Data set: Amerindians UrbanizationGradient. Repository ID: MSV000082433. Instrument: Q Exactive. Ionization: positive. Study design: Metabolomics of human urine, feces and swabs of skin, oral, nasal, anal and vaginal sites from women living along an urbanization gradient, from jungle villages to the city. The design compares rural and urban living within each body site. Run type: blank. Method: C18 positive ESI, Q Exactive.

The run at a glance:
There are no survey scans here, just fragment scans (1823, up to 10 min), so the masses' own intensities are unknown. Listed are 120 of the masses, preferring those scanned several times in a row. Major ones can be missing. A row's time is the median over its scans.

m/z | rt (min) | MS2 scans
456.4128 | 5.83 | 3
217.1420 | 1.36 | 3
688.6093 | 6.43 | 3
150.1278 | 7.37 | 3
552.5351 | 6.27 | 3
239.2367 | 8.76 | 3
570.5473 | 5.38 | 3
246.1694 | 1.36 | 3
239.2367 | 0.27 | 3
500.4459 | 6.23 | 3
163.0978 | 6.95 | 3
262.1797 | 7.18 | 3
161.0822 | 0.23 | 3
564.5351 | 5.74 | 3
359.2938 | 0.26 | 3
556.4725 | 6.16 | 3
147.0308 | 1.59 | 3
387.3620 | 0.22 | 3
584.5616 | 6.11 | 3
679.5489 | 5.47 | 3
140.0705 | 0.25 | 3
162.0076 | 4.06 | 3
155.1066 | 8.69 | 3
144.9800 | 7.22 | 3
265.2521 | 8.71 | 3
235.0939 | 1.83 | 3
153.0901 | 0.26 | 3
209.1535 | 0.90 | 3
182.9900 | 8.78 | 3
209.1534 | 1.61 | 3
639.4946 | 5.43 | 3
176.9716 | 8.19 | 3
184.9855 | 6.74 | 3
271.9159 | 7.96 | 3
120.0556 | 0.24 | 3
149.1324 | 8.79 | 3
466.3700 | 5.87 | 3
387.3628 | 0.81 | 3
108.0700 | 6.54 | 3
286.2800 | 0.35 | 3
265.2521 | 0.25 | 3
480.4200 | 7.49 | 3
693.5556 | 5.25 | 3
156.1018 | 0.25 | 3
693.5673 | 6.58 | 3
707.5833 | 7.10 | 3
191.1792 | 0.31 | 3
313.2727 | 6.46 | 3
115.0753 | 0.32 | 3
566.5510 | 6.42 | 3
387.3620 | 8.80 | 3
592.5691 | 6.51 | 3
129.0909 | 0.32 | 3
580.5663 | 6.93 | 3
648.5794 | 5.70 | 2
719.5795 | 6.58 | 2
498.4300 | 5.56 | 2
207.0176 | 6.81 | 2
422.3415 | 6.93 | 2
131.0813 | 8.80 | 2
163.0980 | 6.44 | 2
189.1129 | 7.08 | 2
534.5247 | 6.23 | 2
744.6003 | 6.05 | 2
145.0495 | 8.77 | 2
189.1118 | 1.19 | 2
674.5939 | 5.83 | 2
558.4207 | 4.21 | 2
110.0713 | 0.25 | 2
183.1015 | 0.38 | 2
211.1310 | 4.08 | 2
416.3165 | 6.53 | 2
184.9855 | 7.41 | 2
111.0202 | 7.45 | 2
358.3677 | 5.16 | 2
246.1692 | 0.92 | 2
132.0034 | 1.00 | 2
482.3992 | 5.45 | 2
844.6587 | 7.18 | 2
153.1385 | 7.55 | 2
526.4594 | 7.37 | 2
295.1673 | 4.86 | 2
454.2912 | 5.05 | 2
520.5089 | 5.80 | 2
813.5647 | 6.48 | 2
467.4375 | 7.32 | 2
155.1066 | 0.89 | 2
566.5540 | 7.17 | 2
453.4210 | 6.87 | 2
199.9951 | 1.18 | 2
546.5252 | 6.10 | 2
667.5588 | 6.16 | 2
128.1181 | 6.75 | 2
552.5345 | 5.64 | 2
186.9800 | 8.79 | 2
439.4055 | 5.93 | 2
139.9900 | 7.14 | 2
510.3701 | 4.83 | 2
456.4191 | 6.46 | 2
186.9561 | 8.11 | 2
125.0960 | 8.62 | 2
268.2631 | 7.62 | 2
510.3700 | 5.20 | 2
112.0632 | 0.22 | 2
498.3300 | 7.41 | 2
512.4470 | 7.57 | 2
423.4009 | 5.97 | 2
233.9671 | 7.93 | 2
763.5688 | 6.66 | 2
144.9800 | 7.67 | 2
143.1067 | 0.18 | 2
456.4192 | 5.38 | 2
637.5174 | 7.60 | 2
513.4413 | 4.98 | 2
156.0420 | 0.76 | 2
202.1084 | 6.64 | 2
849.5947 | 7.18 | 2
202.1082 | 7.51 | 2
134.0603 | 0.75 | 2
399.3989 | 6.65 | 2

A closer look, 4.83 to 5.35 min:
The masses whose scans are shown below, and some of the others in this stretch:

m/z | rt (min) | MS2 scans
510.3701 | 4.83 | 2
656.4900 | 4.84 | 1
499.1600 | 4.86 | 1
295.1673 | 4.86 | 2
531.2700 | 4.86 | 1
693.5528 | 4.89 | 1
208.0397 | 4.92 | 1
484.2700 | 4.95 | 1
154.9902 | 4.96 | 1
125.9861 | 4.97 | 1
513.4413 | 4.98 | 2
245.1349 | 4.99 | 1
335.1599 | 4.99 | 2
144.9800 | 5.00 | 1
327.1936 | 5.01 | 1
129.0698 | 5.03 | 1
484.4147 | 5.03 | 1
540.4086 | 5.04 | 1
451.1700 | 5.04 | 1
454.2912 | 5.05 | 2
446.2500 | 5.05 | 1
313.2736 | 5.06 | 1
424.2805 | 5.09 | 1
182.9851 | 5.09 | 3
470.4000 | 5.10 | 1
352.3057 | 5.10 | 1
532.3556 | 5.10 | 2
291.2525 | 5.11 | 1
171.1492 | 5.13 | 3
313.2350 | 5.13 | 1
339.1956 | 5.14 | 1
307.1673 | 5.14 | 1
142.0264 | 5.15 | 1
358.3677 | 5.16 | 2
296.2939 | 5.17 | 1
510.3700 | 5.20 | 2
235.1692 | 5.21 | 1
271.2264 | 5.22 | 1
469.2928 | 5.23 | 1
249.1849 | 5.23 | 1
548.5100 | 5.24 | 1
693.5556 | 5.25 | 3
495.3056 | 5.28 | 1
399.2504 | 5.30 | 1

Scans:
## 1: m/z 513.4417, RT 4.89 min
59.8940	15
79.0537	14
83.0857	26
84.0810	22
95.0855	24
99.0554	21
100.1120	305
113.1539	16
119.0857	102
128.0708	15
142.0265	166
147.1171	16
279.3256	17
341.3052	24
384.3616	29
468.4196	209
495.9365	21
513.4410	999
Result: Best ion formula, uncertain: C33H57N2O2+. Confidence 0.61.
Assigned peaks:
79.0537: C6H7+
83.0857: C6H11+
84.0810: C5H10N+
95.0855: C7H11+
99.0554: C4H7N2O+
100.1120: C6H14N+
119.0857: C9H11+
128.0708: C6H10NO2+
147.1171: C11H15+
384.3616: C27H46N+ (C6H11NO2 lost)
468.4196: C32H54NO+ (CH3NO lost)
513.4410: C33H57N2O2+ precursor
Structure candidates, most likely first:
C=C(C)C1CCC(C)=CC1c1c(OCCCCCCN)cc(CCCCC)cc1OCCCCCCN as [M+H]+ (0.34)
CC(=O)OC1C([N+]2(C)CCCCC2)CC2C3CCC4CC(C)C(N5CCCCC5)CC4(C)C3CCC21C as [M]+ (0.07)
CC(=O)OC1C([N+]2(C)CCCCC2)CC2C3CCC4CCC(N5CCCCC5)CC4(C)C3CCCC21C as [M]+ (0.04)
not listed (0.55)

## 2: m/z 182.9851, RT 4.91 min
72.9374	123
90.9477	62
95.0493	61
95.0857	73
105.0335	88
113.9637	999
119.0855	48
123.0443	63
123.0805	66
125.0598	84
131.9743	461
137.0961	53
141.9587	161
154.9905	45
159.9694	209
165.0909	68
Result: Probably not a sample metabolite as such: iron adduct ion, FeC5H7N2O2+. This scan alone may not settle the call. Confidence 0.92.

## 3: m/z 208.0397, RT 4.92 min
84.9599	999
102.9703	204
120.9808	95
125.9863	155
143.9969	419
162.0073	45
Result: Probably not a sample metabolite as such: calcium adduct ion, CaC7H10N3O2+. Confidence 0.80.

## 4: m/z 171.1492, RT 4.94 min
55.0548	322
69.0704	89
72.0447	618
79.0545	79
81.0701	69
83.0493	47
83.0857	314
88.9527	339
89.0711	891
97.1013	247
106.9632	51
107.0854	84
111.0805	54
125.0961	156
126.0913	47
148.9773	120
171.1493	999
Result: Tentatively 3-Cyclohexyl-1,1-dimethylurea, CN(C)C(=O)NC1CCCCC1 (C9H18N2O, [M+H]+). Confidence 0.53.
Assigned peaks:
55.0548: C4H7+ (C5H12N2O lost)
69.0704: C5H9+ (C4H10N2O lost)
72.0447: C3H6NO+ (C6H13N lost)
79.0545: C6H7+
81.0701: C6H9+ (C3H10N2O lost)
83.0493: C5H7O+ (C4H12N2 lost)
83.0857: C6H11+ (C3H8N2O lost)
89.0711: C3H9N2O+ (C6H10 lost)
97.1013: C7H13+ (C2H6N2O lost)
107.0854: C8H11+
111.0805: C7H11O+ (C2H8N2 lost)
125.0961: C8H13O+ (CH6N2 lost)
126.0913: C7H12NO+ (C2H7N lost)
171.1493: C9H19N2O+ precursor
Structure candidates for C9H18N2O [M+H]+, most likely first:
3-Cyclohexyl-1,1-dimethylurea, CN(C)C(=O)NC1CCCCC1 (0.53)
not listed (0.47)

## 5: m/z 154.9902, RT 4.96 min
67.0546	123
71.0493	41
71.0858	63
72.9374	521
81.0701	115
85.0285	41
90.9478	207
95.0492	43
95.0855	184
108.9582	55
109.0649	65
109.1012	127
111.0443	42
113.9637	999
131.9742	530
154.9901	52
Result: Likely inorganic or metal-containing ion. Confidence 0.80.

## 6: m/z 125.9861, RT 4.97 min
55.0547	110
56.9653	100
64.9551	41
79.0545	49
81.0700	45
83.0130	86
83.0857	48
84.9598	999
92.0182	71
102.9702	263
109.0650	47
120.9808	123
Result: No annotation.

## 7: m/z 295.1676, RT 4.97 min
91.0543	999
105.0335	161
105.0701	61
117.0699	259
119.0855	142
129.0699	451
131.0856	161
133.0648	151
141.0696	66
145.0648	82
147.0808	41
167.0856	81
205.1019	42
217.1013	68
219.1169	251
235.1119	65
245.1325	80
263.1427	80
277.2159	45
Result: Best ion formula, uncertain: C20H23O2+. Confidence 0.74.
Assigned peaks:
91.0543: C7H7+
105.0335: C7H5O+ (C13H18O lost)
105.0701: C8H9+ (C12H14O2 lost)
117.0699: C9H9+ (C11H14O2 lost)
119.0855: C9H11+ (C11H12O2 lost)
129.0699: C10H9+ (C10H14O2 lost)
131.0856: C10H11+ (C10H12O2 lost)
133.0648: C9H9O+ (C11H14O lost)
141.0696: C11H9+ (C9H14O2 lost)
145.0648: C10H9O+ (C10H14O lost)
147.0808: C10H11O+ (C10H12O lost)
167.0856: C13H11+ (C7H12O2 lost)
205.1019: C16H13+ (C4H10O2 lost)
217.1013: C17H13+
219.1169: C17H15+ (C3H8O2 lost)
235.1119: C17H15O+ (C3H8O lost)
245.1325: C19H17+
263.1427: C19H19O+ (CH4O lost)
Structure candidates for C20H22O2 [M+H]+, most likely first:
uab-30, CC(=CC=CC(C)=CC(=O)O)C=C1CCCc2ccccc21 (0.10)
not listed (0.90)

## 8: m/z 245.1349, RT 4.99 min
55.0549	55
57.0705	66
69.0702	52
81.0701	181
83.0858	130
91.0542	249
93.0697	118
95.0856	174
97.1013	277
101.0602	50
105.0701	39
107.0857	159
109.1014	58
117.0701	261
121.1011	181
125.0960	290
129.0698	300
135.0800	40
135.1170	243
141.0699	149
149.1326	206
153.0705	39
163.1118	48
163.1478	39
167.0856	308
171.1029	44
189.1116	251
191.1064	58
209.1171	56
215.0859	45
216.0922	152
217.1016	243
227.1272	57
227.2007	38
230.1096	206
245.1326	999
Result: Low-mass fragments fit 141.0699 C11H9+, 135.1170 C10H15+, 129.0698 C10H9+, 121.1011 C9H13+, 117.0701 C9H9+, 109.1014 C8H13+, 107.0857 C8H11+, 105.0701 C8H9+, 95.0856 C7H11+, 93.0697 C7H9+, 91.0542 C7H7+, 83.0858 C6H11+, 81.0701 C6H9+, 69.0702 C5H9+, 57.0705 C4H9+, 55.0549 C4H7+. Possible markers: 91.0542 (benzyl or tropylium).

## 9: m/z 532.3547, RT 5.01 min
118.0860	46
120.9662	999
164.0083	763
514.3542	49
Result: Best ion formula, uncertain: C29H52NNaO4P+. Another ion of the same compound would help confirm this. Some main peaks are unassigned, so the spectrum may be mixed.

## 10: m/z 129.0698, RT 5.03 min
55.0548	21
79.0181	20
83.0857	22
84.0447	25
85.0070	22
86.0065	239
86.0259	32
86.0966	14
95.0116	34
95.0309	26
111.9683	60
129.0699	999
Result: Best ion formula, uncertain: C10H9+. Possibly formed in the source.

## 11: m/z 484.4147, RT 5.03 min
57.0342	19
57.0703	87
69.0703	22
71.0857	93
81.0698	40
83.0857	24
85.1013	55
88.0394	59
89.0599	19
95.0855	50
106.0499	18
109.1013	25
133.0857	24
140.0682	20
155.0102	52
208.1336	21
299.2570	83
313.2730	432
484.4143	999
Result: Low-mass fragments fit 109.1013 C8H13+, 95.0855 C7H11+, 88.0394 C3H6NO2+, 85.1013 C6H13+, 83.0857 C6H11+, 81.0698 C6H9+, 71.0857 C5H11+, 69.0703 C5H9+, 57.0703 C4H9+.

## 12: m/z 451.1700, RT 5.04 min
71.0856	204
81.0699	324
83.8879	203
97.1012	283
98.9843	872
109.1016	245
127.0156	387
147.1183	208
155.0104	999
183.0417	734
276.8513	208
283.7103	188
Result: Low-mass fragments fit 109.1016 C8H13+, 97.1012 C7H13+, 81.0699 C6H9+, 71.0856 C5H11+.

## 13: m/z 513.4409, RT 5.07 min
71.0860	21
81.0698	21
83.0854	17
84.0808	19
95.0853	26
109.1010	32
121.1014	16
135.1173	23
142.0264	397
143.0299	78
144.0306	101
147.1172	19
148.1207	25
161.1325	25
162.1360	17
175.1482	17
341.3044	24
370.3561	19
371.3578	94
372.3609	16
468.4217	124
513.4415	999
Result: Neutral losses: CH3NO to 468.4217. Low-mass fragments fit 161.1325 C12H17+, 135.1173 C10H15+, 109.1010 C8H13+, 95.0853 C7H11+, 81.0698 C6H9+, 71.0860 C5H11+.

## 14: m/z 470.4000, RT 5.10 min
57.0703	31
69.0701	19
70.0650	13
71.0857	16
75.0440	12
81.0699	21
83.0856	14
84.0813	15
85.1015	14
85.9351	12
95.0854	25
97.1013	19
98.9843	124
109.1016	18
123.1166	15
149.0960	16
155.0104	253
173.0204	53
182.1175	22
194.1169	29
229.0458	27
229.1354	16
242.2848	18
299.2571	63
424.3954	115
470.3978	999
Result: Neutral losses: CH2O2 to 424.3954. Low-mass fragments fit 123.1166 C9H15+, 109.1016 C8H13+, 97.1013 C7H13+, 95.0854 C7H11+, 85.1015 C6H13+, 84.0813 C5H10N+, 83.0856 C6H11+, 81.0699 C6H9+, 71.0857 C5H11+, 70.0650 C4H8N+, 69.0701 C5H9+, 57.0703 C4H9+.

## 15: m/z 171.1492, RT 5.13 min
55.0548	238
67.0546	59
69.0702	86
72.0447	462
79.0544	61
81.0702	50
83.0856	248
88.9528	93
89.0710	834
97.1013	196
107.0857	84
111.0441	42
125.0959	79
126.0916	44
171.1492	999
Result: C9H19N2O+; most likely C9H18N2O as [M+H]+. No structure assigned. Confidence 0.88.
Assigned peaks:
55.0548: C4H7+ (C5H12N2O lost)
67.0546: C5H7+ (C4H12N2O lost)
69.0702: C5H9+ (C4H10N2O lost)
72.0447: C3H6NO+ (C6H13N lost)
79.0544: C6H7+
81.0702: C6H9+ (C3H10N2O lost)
83.0856: C6H11+ (C3H8N2O lost)
89.0710: C3H9N2O+ (C6H10 lost)
97.1013: C7H13+ (C2H6N2O lost)
107.0857: C8H11+
125.0959: C8H13O+ (CH6N2 lost)
126.0916: C7H12NO+ (C2H7N lost)
171.1492: C9H19N2O+ precursor
Structure candidates for C9H18N2O [M+H]+, most likely first:
3-Cyclohexyl-1,1-dimethylurea, CN(C)C(=O)NC1CCCCC1 (0.24)
not listed (0.76)

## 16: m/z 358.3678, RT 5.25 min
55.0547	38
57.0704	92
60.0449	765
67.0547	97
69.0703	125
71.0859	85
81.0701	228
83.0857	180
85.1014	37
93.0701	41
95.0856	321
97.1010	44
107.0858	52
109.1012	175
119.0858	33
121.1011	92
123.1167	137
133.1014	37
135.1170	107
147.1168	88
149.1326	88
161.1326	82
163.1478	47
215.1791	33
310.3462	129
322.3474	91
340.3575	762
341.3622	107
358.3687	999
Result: C22H48NO2+; most likely C22H47NO2 as [M+H]+. No structure assigned. Confidence 0.96.
Assigned peaks:
55.0547: C4H7+
57.0704: C4H9+
60.0449: C2H6NO+
67.0547: C5H7+
69.0703: C5H9+
71.0859: C5H11+
81.0701: C6H9+
83.0857: C6H11+
85.1014: C6H13+
93.0701: C7H9+
95.0856: C7H11+
97.1010: C7H13+
107.0858: C8H11+
109.1012: C8H13+
121.1011: C9H13+
123.1167: C9H15+
135.1170: C10H15+
149.1326: C11H17+
163.1478: C12H19+
310.3462: C21H44N+ (CH4O2 lost)
322.3474: C22H44N+ (2 H2O lost)
340.3575: C22H46NO+ (H2O lost)
358.3687: C22H48NO2+ precursor

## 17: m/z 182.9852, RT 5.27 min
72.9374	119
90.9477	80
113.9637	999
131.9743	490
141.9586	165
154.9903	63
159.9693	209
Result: Likely inorganic or metal-containing ion. Confidence 0.80.

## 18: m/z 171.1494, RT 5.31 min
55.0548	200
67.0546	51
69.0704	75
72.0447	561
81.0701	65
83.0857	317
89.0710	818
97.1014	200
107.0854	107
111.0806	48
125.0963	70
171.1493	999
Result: C9H19N2O+; most likely C9H18N2O as [M+H]+. No structure assigned. Confidence 0.89.
Assigned peaks:
55.0548: C4H7+ (C5H12N2O lost)
67.0546: C5H7+ (C4H12N2O lost)
69.0704: C5H9+ (C4H10N2O lost)
72.0447: C3H6NO+ (C6H13N lost)
81.0701: C6H9+ (C3H10N2O lost)
83.0857: C6H11+ (C3H8N2O lost)
89.0710: C3H9N2O+ (C6H10 lost)
97.1014: C7H13+ (C2H6N2O lost)
107.0854: C8H11+
111.0806: C7H11O+ (C2H8N2 lost)
125.0963: C8H13O+ (CH6N2 lost)
171.1493: C9H19N2O+ precursor
Structure candidates for C9H18N2O [M+H]+, most likely first:
3-Cyclohexyl-1,1-dimethylurea, CN(C)C(=O)NC1CCCCC1 (0.24)
not listed (0.76)

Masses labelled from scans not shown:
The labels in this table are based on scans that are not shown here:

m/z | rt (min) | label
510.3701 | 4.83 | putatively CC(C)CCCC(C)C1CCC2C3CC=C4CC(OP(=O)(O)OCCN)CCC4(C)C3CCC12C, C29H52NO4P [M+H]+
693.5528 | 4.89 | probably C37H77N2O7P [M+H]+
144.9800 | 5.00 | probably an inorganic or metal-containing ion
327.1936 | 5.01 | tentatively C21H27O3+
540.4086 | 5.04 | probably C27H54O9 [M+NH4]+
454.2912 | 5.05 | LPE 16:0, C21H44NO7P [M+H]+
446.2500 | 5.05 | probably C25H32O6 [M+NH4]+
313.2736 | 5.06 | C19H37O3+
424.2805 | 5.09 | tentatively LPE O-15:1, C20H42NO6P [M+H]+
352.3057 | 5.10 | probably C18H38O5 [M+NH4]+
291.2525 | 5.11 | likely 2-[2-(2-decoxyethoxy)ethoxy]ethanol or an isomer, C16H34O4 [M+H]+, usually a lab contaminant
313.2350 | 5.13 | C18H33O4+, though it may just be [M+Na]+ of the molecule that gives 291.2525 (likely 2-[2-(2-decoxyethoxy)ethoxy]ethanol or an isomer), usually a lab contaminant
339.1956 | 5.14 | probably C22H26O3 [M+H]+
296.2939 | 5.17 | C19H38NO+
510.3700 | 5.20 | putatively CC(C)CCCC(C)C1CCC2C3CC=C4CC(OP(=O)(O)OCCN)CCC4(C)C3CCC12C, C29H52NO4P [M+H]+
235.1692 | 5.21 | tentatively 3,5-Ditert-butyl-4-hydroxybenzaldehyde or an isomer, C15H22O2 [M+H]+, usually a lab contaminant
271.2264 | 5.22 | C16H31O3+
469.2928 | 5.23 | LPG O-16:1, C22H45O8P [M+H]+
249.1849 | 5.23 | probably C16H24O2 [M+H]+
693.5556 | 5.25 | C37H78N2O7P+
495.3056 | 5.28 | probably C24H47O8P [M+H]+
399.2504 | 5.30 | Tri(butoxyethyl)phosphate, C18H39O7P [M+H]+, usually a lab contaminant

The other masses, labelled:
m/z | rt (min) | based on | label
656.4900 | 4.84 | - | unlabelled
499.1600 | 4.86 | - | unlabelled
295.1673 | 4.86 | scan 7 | tentatively C20H23O2+
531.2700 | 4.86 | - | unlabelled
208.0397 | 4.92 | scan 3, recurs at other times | probably a calcium adduct ion (perhaps background, or a peak's tail)
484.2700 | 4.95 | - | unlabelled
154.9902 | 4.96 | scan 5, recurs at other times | probably an inorganic or metal-containing ion (perhaps background, or a peak's tail)
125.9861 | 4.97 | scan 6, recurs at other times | unlabelled (perhaps background, or a peak's tail)
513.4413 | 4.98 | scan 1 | tentatively C33H57N2O2+
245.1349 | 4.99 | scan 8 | unlabelled
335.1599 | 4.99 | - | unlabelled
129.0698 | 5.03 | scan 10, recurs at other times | tentatively C10H9+ (perhaps background, or a peak's tail)
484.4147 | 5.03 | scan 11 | unlabelled
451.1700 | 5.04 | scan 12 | unlabelled
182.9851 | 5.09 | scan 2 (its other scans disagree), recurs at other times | probably an iron adduct ion (perhaps background, or a peak's tail)
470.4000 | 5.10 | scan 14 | unlabelled
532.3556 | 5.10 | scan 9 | tentatively C29H52NNaO4P+ (the spectrum may be mixed)
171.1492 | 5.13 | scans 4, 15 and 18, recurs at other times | tentatively 3-Cyclohexyl-1,1-dimethylurea, C9H18N2O [M+H]+ (perhaps background, or a peak's tail)
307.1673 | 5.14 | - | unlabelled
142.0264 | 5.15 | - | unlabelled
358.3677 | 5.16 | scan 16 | probably C22H47NO2 [M+H]+
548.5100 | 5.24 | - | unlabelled